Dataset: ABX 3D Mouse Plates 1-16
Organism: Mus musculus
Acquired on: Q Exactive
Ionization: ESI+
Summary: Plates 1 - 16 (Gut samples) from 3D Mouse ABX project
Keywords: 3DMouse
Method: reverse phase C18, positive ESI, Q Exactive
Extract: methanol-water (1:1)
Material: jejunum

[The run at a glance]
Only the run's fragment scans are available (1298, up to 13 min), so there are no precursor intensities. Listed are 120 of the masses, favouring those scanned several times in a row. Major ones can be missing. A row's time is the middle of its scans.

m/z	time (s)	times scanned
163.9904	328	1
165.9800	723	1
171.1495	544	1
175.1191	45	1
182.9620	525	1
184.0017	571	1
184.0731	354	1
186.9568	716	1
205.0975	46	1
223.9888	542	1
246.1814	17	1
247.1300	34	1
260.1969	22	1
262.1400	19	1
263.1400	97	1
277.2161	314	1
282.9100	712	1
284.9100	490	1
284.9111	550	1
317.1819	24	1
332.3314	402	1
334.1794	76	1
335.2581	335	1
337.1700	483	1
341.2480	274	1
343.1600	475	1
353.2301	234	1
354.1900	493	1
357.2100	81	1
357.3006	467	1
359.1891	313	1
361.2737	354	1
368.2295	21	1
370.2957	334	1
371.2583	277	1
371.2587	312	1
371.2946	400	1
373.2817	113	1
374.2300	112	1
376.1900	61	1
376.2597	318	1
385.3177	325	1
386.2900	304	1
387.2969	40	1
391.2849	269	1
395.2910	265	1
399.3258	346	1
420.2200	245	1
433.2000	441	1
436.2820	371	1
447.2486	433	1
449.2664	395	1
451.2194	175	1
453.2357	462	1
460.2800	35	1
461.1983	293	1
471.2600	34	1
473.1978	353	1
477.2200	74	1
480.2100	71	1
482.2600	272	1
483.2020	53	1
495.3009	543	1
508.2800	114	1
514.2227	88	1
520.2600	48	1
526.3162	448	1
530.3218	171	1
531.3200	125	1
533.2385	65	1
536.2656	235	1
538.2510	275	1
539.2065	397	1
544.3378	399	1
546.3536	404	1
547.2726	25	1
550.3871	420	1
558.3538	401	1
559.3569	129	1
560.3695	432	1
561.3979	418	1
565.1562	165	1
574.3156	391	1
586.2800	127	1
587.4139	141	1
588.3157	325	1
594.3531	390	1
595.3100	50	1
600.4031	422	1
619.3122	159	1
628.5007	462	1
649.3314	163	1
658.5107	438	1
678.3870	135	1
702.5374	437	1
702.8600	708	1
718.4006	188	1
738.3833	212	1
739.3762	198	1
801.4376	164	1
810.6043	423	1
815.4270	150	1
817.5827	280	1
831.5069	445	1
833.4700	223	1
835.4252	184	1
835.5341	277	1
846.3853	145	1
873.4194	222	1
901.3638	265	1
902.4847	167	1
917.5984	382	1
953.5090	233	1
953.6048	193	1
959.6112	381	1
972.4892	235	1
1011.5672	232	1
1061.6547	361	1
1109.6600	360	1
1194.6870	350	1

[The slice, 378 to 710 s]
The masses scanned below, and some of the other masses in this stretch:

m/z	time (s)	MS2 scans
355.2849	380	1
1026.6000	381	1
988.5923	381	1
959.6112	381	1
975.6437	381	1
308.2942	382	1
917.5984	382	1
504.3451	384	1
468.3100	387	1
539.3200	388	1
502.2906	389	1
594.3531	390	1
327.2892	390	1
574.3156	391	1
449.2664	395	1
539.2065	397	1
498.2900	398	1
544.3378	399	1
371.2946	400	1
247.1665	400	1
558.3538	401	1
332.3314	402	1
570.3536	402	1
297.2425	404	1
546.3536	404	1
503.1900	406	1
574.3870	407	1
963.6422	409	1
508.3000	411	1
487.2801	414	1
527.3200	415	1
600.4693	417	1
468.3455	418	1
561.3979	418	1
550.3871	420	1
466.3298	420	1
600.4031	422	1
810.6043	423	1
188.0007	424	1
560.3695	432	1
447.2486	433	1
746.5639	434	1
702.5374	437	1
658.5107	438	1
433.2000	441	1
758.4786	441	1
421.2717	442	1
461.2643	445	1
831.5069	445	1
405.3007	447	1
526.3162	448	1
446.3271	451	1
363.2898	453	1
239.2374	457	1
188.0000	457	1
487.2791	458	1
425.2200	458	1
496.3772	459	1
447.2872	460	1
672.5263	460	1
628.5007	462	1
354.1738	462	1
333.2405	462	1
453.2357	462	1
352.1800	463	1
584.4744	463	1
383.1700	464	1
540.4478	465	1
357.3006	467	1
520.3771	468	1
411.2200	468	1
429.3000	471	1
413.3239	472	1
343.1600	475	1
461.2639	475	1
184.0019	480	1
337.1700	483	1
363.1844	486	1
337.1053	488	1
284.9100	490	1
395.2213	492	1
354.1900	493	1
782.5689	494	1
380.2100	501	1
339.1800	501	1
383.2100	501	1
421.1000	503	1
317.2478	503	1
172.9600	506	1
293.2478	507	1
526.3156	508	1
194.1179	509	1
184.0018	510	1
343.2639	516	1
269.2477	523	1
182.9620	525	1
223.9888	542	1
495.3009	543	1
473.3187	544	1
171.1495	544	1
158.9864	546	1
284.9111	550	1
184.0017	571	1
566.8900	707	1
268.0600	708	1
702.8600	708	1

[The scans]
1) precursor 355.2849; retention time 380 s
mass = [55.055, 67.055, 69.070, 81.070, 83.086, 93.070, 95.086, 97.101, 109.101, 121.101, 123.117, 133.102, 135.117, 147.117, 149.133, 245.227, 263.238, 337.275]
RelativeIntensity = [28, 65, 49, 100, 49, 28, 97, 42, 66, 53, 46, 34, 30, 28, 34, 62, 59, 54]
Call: Likely formula C21H38O4 ([M+H]+, ion C21H39O4+). Estimated probability 0.97.
Fragment ions: 55.055 C4H7+; 67.055 C5H7+; 69.070 C5H9+; 81.070 C6H9+; 83.086 C6H11+; 93.070 C7H9+; 95.086 C7H11+; 97.101 C7H13+; 109.101 C8H13+; 121.101 C9H13+; 123.117 C9H15+; 133.102 C10H13+; 135.117 C10H15+; 147.117 C11H15+; 149.133 C11H17+; 245.227 C18H29+; 263.238 C18H31O+ (loss of C3H8O3); 337.275 C21H37O3+ (loss of H2O)

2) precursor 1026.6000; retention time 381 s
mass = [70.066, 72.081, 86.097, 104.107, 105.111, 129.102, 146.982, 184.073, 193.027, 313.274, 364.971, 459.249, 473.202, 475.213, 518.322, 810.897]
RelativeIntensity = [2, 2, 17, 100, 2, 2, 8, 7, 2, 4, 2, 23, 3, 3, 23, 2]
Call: By mass alone: 104.107 C5H14NO+, 86.097 C5H12N+. Often a marker: 104.107 (choline); isomers are possible.

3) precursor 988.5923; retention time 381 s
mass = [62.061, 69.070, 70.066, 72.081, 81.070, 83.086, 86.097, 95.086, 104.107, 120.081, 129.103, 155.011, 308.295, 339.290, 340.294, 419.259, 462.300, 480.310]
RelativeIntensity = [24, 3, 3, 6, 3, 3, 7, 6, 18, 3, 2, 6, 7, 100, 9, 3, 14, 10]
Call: By mass alone: 104.107 C5H14NO+, 95.086 C7H11+, 86.097 C5H12N+, 72.081 C4H10N+, 62.061 C2H8NO+. Often a marker: 104.107 (choline); isomers are possible.

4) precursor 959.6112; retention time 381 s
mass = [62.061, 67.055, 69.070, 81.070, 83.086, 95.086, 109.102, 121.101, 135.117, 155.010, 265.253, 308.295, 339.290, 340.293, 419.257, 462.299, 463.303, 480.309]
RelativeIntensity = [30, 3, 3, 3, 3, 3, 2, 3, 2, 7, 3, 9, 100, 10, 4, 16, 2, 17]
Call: Tentative composition C46H93N2O14P2+. Estimated probability 0.78. Likely class: Glycerophospholipids.
Fragment ions: 62.061 C2H8NO+; 155.010 C3H8O5P+; 308.295 C20H38NO+; 339.290 C21H39O3+; 462.299 C23H45NO6P+; 480.309 C23H47NO7P+

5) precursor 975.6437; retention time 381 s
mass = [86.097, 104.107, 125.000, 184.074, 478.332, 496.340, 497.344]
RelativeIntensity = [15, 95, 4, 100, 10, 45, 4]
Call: By mass alone: 104.107 C5H14NO+, 86.097 C5H12N+. Often a marker: 104.107 (choline); isomers are possible.

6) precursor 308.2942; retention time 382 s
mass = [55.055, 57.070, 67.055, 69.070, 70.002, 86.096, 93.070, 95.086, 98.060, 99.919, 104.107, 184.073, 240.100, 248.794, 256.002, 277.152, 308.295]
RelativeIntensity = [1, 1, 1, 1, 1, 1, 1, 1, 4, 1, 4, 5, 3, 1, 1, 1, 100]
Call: By mass alone: 104.107 C5H14NO+, 98.060 C5H8NO+, 95.086 C7H11+, 93.070 C7H9+, 86.096 C5H12N+, 69.070 C5H9+, 67.055 C5H7+, 57.070 C4H9+, 55.055 C4H7+. Often a marker: 104.107 (choline); isomers are possible.

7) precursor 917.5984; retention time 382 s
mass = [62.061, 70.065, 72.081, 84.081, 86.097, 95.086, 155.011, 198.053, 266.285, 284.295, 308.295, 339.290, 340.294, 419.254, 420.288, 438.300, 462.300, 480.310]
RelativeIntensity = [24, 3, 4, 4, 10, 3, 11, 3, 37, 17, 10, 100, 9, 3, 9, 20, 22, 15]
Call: By mass alone: 86.097 C5H12N+, 62.061 C2H8NO+.

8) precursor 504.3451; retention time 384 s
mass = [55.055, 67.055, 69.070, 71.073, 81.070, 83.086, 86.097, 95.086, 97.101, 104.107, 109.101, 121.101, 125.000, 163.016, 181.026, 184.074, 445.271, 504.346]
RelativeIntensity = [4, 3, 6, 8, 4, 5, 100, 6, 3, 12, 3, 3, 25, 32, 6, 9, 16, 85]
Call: Tentative composition C26H51NO6P+. Estimated probability 0.84. Likely class: Glycerophospholipids.
Fragment ions: 69.070 C5H9+; 83.086 C6H11+; 86.097 C5H12N+; 95.086 C7H11+; 104.107 C5H14NO+; 125.000 C2H6O4P+; 163.016 C5H8O4P+; 181.026 C5H10O5P+; 184.074 C5H15NO4P+; 445.271 C23H42O6P+ (loss of C3H9N); 504.346 C26H51NO6P+ (precursor)

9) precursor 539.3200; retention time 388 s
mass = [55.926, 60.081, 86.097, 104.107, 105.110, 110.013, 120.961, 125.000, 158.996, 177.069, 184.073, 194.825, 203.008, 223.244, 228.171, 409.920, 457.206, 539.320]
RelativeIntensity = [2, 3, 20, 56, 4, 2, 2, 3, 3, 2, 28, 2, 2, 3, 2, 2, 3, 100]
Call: By mass alone: 104.107 C5H14NO+, 86.097 C5H12N+, 60.081 C3H10N+. Often a marker: 104.107 (choline); isomers are possible.

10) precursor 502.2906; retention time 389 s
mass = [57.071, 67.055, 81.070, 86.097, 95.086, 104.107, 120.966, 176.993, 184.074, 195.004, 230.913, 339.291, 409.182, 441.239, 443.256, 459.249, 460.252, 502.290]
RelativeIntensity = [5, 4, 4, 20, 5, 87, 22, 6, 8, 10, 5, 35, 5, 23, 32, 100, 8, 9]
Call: Likely formula C23H46NO7P ([M+Na]+, ion C23H46NNaO7P+). This scan alone may not settle the call. Estimated probability 0.92.
Fragment ions: 57.071 C4H9+; 67.055 C5H7+; 81.070 C6H9+; 86.097 C5H12N+; 95.086 C7H11+; 104.107 C5H14NO+; 176.993 C3H7NaO5P+; 195.004 C3H9NaO6P+; 339.291 C21H39O3+; 441.239 C21H39NaO6P+ (loss of C2H7NO); 443.256 C23H40O6P+; 459.249 C21H41NaO7P+ (loss of C2H5N); 502.290 C23H46NNaO7P+ (precursor)

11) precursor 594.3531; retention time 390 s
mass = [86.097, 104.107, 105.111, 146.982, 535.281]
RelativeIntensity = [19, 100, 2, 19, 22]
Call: Tentatively the lipid LPC 22:4 (C30H54NO7P, [M+Na]+). Estimated probability 0.62.
Fragment ions: 86.097 C5H12N+; 104.107 C5H14NO+; 146.982 C2H5NaO4P+; 535.281 C27H45NaO7P+ (loss of C3H9N)

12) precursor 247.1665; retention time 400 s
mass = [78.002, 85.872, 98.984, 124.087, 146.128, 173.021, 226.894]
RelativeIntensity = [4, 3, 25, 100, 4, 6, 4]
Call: Tentative composition C12H19N6+. Estimated probability 0.81. Likely class: Diazines.
Fragment ions: 124.087 C6H10N3+

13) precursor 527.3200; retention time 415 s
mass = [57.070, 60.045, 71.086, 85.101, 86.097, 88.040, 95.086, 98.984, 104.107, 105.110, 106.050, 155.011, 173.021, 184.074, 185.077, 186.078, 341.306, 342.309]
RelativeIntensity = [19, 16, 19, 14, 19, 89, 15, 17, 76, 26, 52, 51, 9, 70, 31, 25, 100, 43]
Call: By mass alone: 106.050 C3H8NO3+, 104.107 C5H14NO+, 95.086 C7H11+, 88.040 C3H6NO2+, 86.097 C5H12N+, 85.101 C6H13+, 71.086 C5H11+, 60.045 C2H6NO+, 57.070 C4H9+. Often a marker: 104.107 (choline); isomers are possible.

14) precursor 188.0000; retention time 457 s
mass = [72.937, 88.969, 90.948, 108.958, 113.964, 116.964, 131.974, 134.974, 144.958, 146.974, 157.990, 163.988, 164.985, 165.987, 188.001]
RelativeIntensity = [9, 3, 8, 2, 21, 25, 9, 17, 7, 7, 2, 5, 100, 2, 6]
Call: Likely inorganic or metal-containing ion. Estimated probability 0.80.

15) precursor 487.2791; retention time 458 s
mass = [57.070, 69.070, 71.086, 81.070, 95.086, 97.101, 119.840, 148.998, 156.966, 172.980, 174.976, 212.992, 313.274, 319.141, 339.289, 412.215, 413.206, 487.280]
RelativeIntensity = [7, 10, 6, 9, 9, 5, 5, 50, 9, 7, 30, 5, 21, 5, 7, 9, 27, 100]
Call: Tentative composition C23H45NaO7P+. This scan alone may not settle the call. Estimated probability 0.69.
Possible structures for C23H45O7P [M+Na]+ (probability): CCCCCCCCC=CCCCCCCCC(=O)OCC(O)COP(=O)(O)OCC 0.22; CCCCCCCCC=CCCCCCCCC(=O)OCC(O)COP(=O)(OC)OC 0.03; something else 0.75
Fragment ions: 57.070 C4H9+; 69.070 C5H9+; 71.086 C5H11+; 81.070 C6H9+; 95.086 C7H11+; 97.101 C7H13+; 148.998 C2H7NaO4P+; 156.966 C3H3NaO4P+; 174.976 C3H5NaO5P+; 313.274 C19H37O3+; 339.289 C21H39O3+; 413.206 C19H35NaO6P+ (loss of C4H10O); 487.280 C23H45NaO7P+ (precursor)

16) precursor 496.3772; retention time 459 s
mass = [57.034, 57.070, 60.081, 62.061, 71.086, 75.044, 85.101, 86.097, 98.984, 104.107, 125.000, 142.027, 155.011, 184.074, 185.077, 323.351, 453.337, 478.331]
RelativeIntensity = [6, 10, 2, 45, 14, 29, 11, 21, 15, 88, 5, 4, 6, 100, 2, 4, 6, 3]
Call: Tentatively the lipid LPC O-17:0 (C25H54NO6P, [M+H]+). Estimated probability 0.59.
Fragment ions: 57.034 C3H5O+; 57.070 C4H9+; 62.061 C2H8NO+; 71.086 C5H11+; 75.044 C3H7O2+; 85.101 C6H13+; 86.097 C5H12N+; 98.984 H4O4P+; 104.107 C5H14NO+; 125.000 C2H6O4P+; 142.027 C2H9NO4P+; 155.011 C3H8O5P+; 184.074 C5H15NO4P+

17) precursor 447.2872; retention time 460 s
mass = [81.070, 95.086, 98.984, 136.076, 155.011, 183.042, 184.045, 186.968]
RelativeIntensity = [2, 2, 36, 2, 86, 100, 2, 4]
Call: Tentative composition C23H44O6P+. Another ion of the same compound would help confirm this. Estimated probability 0.52.
Fragment ions: 98.984 H4O4P+; 155.011 C3H8O5P+; 183.042 C5H12O5P+

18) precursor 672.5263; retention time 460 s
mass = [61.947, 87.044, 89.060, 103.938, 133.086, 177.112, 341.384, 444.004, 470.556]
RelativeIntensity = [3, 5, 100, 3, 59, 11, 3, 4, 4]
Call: Likely formula C34H70O11 ([M+NH4]+, ion C34H74NO11+). Estimated probability 0.90.
Possible structures for C34H70O11 [M+NH4]+ (probability): CCCCCCCCCCCCCCOCCOCCOCCOCCOCCOCCOCCOCCOCCOCCO 0.28; CCCCCCCCCCCCC(C)OCCOCCOCCOCCOCCOCCOCCOCCOCCOCCO (in silico) 0.05; something else 0.67
Fragment ions: 87.044 C4H7O2+; 89.060 C4H9O2+; 133.086 C6H13O3+; 177.112 C8H17O4+

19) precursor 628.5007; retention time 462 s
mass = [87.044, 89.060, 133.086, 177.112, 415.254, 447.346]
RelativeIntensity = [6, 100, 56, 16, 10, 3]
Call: [M+NH4]+ of C32H66O10; a weak lead is CCCCCCCCCCCCCCOCCOCCOCCOCCOCCOCCOCCOCCOCCO or something close to it. Estimated probability 0.66.
Fragment ions: 87.044 C4H7O2+; 89.060 C4H9O2+; 133.086 C6H13O3+; 177.112 C8H17O4+; 415.254 C18H39O10+

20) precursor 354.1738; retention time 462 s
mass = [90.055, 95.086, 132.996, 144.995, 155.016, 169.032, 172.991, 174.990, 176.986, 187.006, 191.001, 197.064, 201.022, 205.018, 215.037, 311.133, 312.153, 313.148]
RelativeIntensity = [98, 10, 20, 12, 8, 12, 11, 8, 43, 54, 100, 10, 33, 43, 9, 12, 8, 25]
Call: By mass alone: 95.086 C7H11+, 90.055 C3H8NO2+.

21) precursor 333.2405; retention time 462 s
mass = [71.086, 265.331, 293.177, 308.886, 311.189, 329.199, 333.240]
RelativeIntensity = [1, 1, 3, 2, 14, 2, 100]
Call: The ion is C19H34NaO3+. Another ion of the same compound would help confirm this.

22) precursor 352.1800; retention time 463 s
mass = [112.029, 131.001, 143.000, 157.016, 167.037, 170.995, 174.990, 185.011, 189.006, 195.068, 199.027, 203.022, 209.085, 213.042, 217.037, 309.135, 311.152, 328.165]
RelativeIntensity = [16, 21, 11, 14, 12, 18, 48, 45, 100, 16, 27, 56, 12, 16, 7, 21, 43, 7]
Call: Likely metal adduct ion. Estimated probability 0.76.

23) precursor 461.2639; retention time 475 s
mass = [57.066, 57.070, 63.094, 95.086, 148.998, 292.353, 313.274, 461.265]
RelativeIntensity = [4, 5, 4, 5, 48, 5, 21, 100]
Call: [M+Na]+ of C21H43O7P; a weak lead is CCCCCCCCCCCCCCCC(=O)OCC(O)COP(=O)(OC)OC or something close to it. Estimated probability 0.53.
Fragment ions: 57.070 C4H9+; 95.086 C7H11+; 148.998 C2H7NaO4P+; 313.274 C19H37O3+; 461.265 C21H43NaO7P+ (precursor)

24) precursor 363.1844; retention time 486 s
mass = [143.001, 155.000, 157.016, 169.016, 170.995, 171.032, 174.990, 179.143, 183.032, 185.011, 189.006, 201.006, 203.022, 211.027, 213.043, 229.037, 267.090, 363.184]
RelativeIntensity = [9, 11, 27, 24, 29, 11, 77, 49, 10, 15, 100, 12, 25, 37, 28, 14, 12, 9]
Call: Likely metal adduct ion. Estimated probability 0.92.

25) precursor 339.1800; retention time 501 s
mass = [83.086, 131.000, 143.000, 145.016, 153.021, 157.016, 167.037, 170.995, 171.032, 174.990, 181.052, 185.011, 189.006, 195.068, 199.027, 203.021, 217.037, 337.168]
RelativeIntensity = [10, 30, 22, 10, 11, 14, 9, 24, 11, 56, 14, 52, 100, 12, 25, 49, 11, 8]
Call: Likely metal adduct ion. Estimated probability 0.66.

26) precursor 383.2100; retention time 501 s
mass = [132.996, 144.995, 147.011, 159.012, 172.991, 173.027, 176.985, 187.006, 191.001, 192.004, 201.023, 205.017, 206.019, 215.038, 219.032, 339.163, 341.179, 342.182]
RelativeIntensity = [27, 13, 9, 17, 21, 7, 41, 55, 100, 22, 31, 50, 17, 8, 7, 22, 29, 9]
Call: Candidate ion formulas, none certain: C17H35O7S+, score 0.74. Top candidate: [M+H]+ of C17H34O7S. If C17H35O7S+: peaks explained: 205.017 C7H9O5S+, 201.023 C8H9O4S+, 191.001 C6H7O5S+, 187.006 C7H7O4S+, 176.985 C5H5O5S+, 173.027 C7H9O3S+, 172.991 C6H5O4S+, 159.012 C6H7O3S+, 147.011 C5H7O3S+, 144.995 C5H5O3S+, 132.996 C4H5O3S+.

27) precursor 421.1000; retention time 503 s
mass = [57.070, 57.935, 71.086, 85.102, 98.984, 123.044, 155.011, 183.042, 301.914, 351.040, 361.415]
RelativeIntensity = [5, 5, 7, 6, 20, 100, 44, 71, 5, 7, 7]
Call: By mass alone: 123.044 C7H7O2+, 85.102 C6H13+, 71.086 C5H11+.

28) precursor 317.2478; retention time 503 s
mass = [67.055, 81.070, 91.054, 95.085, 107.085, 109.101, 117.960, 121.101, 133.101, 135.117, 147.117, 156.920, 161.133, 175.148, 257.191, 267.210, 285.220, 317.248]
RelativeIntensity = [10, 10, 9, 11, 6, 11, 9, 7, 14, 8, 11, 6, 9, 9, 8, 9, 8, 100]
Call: The ion is C21H33O2+. Estimated probability 1.00.
Fragment ions: 67.055 C5H7+; 81.070 C6H9+; 91.054 C7H7+; 95.085 C7H11+; 107.085 C8H11+; 109.101 C8H13+; 121.101 C9H13+; 133.101 C10H13+; 135.117 C10H15+; 147.117 C11H15+; 161.133 C12H17+; 175.148 C13H19+; 257.191 C18H25O+ (loss of C3H8O); 267.210 C20H27+; 317.248 C21H33O2+ (precursor)

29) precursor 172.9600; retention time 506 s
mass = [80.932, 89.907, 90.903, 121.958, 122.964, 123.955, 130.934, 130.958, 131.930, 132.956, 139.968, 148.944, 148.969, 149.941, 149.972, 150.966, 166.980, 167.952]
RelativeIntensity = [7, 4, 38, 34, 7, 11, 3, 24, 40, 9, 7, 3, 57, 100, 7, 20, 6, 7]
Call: Likely inorganic or metal-containing ion. Estimated probability 0.80.

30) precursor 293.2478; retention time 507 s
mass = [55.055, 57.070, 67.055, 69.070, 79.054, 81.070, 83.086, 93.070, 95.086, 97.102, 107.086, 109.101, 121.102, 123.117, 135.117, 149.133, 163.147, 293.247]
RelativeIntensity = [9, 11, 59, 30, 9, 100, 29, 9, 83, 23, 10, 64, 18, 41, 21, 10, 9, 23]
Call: Tentatively the lipid FA 18:3 methyl ester (C19H32O2, [M+H]+). Estimated probability 0.57.
Fragment ions: 55.055 C4H7+; 57.070 C4H9+; 67.055 C5H7+; 69.070 C5H9+; 79.054 C6H7+; 81.070 C6H9+; 83.086 C6H11+; 93.070 C7H9+; 95.086 C7H11+; 97.102 C7H13+; 107.086 C8H11+; 109.101 C8H13+; 121.102 C9H13+; 123.117 C9H15+; 135.117 C10H15+; 149.133 C11H17+; 293.247 C19H33O2+ (precursor)

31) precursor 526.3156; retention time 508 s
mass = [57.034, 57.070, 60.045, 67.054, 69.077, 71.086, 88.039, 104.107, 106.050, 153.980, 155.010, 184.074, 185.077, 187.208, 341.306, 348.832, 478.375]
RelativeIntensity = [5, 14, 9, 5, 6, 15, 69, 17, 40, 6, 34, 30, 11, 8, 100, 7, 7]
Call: Tentatively the lipid LPS 18:0 (C24H48NO9P, [M+H]+). Estimated probability 0.89.
Fragment ions: 57.034 C3H5O+; 57.070 C4H9+; 60.045 C2H6NO+; 67.054 C5H7+; 71.086 C5H11+; 88.039 C3H6NO2+; 104.107 C5H14NO+; 106.050 C3H8NO3+; 155.010 C3H8O5P+; 184.074 C5H15NO4P+; 341.306 C21H41O3+

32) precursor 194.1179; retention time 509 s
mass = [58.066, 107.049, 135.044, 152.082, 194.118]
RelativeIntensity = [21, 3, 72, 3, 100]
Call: [M]+ of C11H16NO2; best candidate, uncertain: (4-carboxyphenyl)methyl-trimethylazanium, C[N+](C)(C)Cc1ccc(C(=O)O)cc1. Estimated probability 0.58.
Possible structures for C11H16NO2 [M]+ (probability): (4-carboxyphenyl)methyl-trimethylazanium, C[N+](C)(C)Cc1ccc(C(=O)O)cc1 0.58; (3-carboxyphenyl)methyl-trimethylazanium, C[N+](C)(C)Cc1cccc(C(=O)O)c1 0.06; something else 0.36
Fragment ions: 58.066 C3H8N+; 135.044 C8H7O2+ (loss of C3H9N); 194.118 C11H16NO2+ (precursor)

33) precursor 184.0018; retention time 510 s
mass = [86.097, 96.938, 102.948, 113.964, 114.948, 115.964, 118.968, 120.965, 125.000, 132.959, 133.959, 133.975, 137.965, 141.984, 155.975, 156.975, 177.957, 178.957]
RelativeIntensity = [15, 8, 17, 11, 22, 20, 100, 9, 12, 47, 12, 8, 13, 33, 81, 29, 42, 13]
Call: Likely inorganic or metal-containing ion. Estimated probability 0.80.

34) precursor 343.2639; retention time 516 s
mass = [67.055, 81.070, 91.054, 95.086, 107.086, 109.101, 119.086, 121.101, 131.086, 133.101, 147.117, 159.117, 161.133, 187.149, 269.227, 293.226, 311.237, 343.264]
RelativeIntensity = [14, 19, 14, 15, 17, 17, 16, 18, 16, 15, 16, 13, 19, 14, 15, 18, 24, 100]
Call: The ion is C23H35O2+. Estimated probability 1.00.
Fragment ions: 67.055 C5H7+; 81.070 C6H9+; 91.054 C7H7+; 95.086 C7H11+; 107.086 C8H11+; 109.101 C8H13+; 119.086 C9H11+; 121.101 C9H13+; 131.086 C10H11+; 133.101 C10H13+; 147.117 C11H15+; 159.117 C12H15+; 161.133 C12H17+; 187.149 C14H19+; 269.227 C20H29+ (loss of C3H6O2); 293.226 C22H29+; 311.237 C22H31O+ (loss of CH4O); 343.264 C23H35O2+ (precursor)

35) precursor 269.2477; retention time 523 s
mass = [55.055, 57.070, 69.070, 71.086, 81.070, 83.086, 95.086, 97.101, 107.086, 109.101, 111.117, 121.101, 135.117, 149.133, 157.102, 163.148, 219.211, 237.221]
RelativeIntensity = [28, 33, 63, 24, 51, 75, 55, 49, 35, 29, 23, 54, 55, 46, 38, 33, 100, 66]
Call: The ion is C17H33O2+. Estimated probability 1.00. Likely class: Fatty Acyls.
Possible structures for C17H34O3 [M+H-H2O]+ (probability): methyl 7-hydroxyhexadecanoate, CCCCCCCCCC(O)CCCCCC(=O)OC 0.07; methyl 10-hydroxyhexadecanoate, CCCCCCC(O)CCCCCCCCC(=O)OC 0.07; methyl 8-hydroxyhexadecanoate, CCCCCCCCC(O)CCCCCCC(=O)OC 0.06; methyl 6-hydroxyhexadecanoate, CCCCCCCCCCC(O)CCCCC(=O)OC 0.05; methyl 9-hydroxyhexadecanoate, CCCCCCCC(O)CCCCCCCC(=O)OC 0.03; something else 0.72
Fragment ions: 55.055 C4H7+; 57.070 C4H9+; 69.070 C5H9+; 71.086 C5H11+; 81.070 C6H9+; 83.086 C6H11+; 95.086 C7H11+; 97.101 C7H13+; 107.086 C8H11+; 109.101 C8H13+; 111.117 C8H15+; 121.101 C9H13+; 135.117 C10H15+; 219.211 C16H27+; 237.221 C16H29O+ (loss of CH4O)

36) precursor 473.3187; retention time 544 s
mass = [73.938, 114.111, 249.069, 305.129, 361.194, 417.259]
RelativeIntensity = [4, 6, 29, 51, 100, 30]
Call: Likely formula C29H45O3P ([M+H]+, ion C29H46O3P+). Estimated probability 0.92.
Possible structures for C29H45O3P [M+H]+ (probability): CC(C)(C)c1ccc(OP(C)(=O)Oc2ccc(C(C)(C)C)cc2C(C)(C)C)c(C(C)(C)C)c1 0.25; bis(2,4-ditert-butylphenyl) methyl phosphite, COP(Oc1ccc(C(C)(C)C)cc1C(C)(C)C)Oc1ccc(C(C)(C)C)cc1C(C)(C)C 0.14; Cc1cc(C(C)(C)C)c(OP(O)Oc2ccc(C(C)(C)C)cc2C(C)(C)C)c(C(C)(C)C)c1 0.11; something else 0.50
Fragment ions: 249.069 C13H14O3P+; 361.194 C21H30O3P+

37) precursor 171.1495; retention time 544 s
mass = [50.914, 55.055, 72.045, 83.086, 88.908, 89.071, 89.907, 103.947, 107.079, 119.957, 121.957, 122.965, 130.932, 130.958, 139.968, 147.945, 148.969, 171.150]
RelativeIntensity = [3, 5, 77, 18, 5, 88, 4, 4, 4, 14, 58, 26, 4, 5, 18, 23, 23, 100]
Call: Likely formula C9H18N2O ([M+H]+, ion C9H19N2O+). Estimated probability 0.98.
Possible structures for C9H18N2O [M+H]+ (probability): 3-Cyclohexyl-1,1-dimethylurea, CN(C)C(=O)NC1CCCCC1 0.49; something else 0.51
Fragment ions: 55.055 C4H7+; 72.045 C3H6NO+ (loss of C6H13N); 83.086 C6H11+ (loss of C3H8N2O); 89.071 C3H9N2O+ (loss of C6H10); 171.150 C9H19N2O+ (precursor)

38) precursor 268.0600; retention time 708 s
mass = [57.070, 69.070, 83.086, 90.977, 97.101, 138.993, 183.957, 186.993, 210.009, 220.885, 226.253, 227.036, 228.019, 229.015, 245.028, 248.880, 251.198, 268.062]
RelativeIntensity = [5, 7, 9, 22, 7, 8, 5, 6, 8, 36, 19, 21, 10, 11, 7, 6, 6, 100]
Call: By mass alone: 83.086 C6H11+, 69.070 C5H9+, 57.070 C4H9+.

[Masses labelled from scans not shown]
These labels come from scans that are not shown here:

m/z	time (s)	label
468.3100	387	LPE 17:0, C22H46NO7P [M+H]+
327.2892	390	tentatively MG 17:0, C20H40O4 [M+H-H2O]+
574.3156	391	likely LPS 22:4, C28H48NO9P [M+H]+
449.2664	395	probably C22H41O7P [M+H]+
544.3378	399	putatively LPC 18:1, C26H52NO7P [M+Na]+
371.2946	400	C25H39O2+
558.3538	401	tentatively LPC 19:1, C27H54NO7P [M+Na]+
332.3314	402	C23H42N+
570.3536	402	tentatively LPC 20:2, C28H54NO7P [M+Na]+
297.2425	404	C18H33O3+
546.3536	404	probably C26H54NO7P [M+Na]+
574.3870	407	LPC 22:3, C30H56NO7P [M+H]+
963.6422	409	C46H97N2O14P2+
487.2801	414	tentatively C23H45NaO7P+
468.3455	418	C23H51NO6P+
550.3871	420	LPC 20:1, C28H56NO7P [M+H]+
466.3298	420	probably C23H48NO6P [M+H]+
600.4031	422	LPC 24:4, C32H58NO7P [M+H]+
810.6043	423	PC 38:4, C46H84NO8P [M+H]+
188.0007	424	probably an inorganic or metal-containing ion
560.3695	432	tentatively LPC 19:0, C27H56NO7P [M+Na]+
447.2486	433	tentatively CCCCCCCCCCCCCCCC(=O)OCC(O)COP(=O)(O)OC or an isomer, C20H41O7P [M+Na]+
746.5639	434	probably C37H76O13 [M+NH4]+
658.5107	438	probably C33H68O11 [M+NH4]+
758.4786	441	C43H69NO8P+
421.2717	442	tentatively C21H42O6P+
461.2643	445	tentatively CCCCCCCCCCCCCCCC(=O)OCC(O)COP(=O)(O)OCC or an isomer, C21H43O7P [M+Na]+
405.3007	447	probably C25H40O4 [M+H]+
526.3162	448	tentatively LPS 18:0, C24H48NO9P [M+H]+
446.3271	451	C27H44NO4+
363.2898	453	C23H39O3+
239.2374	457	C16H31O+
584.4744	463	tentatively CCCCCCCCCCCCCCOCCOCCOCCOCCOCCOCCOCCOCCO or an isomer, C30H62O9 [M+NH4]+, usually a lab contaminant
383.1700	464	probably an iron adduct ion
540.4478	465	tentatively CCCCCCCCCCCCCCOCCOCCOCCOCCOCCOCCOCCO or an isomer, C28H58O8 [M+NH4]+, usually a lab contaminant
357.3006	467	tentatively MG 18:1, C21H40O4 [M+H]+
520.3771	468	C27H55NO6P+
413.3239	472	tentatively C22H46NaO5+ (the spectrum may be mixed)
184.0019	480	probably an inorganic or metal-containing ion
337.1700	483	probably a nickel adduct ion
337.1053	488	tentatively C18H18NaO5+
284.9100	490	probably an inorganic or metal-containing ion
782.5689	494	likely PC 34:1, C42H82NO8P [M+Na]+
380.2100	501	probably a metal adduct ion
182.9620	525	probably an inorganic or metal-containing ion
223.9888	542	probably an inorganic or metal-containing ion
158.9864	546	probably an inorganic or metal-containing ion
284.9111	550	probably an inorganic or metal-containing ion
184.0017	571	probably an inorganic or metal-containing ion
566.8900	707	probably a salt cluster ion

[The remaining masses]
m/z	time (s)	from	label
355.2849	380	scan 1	probably C21H38O4 [M+H]+
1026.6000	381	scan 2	unlabelled
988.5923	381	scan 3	unlabelled
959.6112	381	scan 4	tentatively C46H93N2O14P2+
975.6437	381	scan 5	unlabelled
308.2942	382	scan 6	unlabelled
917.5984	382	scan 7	unlabelled
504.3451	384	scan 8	tentatively C26H51NO6P+
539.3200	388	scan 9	unlabelled
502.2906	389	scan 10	probably C23H46NO7P [M+Na]+
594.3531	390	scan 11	tentatively LPC 22:4, C30H54NO7P [M+Na]+
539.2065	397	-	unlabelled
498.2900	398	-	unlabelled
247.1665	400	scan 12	tentatively C12H19N6+
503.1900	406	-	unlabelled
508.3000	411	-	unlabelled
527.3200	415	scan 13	unlabelled
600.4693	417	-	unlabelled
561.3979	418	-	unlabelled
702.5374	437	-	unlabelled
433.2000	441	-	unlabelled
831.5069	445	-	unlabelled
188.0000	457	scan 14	probably an inorganic or metal-containing ion
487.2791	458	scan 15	tentatively C23H45NaO7P+
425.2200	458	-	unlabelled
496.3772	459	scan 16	tentatively LPC O-17:0, C25H54NO6P [M+H]+
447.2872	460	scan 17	tentatively C23H44O6P+
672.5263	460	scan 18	probably C34H70O11 [M+NH4]+, in a PEG-type series, so probably a contaminant
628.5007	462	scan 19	tentatively CCCCCCCCCCCCCCOCCOCCOCCOCCOCCOCCOCCOCCOCCO or an isomer, C32H66O10 [M+NH4]+, usually a lab contaminant
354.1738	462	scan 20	unlabelled
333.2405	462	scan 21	probably C19H34NaO3+
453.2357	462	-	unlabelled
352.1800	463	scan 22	probably a metal adduct ion
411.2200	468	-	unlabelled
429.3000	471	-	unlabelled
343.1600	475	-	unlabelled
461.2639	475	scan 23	tentatively CCCCCCCCCCCCCCCC(=O)OCC(O)COP(=O)(OC)OC or an isomer, C21H43O7P [M+Na]+
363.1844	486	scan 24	probably a metal adduct ion
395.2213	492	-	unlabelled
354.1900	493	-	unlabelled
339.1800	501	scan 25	probably a metal adduct ion
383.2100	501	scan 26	unlabelled
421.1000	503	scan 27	unlabelled
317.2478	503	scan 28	C21H33O2+
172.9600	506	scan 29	probably an inorganic or metal-containing ion
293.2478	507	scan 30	tentatively FA 18:3 methyl ester, C19H32O2 [M+H]+
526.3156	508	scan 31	tentatively LPS 18:0, C24H48NO9P [M+H]+
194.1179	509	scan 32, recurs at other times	tentatively (4-carboxyphenyl)methyl-trimethylazanium, C11H16NO2 [M]+, usually a lab contaminant (perhaps background, or a peak's tail)
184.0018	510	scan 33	probably an inorganic or metal-containing ion
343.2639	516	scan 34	C23H35O2+
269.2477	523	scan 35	C17H33O2+
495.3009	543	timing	probably [M+Na]+ of the molecule that gives 473.3187 (C29H45O3P)
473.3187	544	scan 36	probably C29H45O3P [M+H]+
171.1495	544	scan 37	probably C9H18N2O [M+H]+
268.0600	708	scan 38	unlabelled
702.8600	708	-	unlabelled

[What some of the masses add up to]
- At 544 s, 2 masses probably come from one molecule, C29H45O3P: 473.3187 [M+H]+ and 495.3009 [M+Na]+.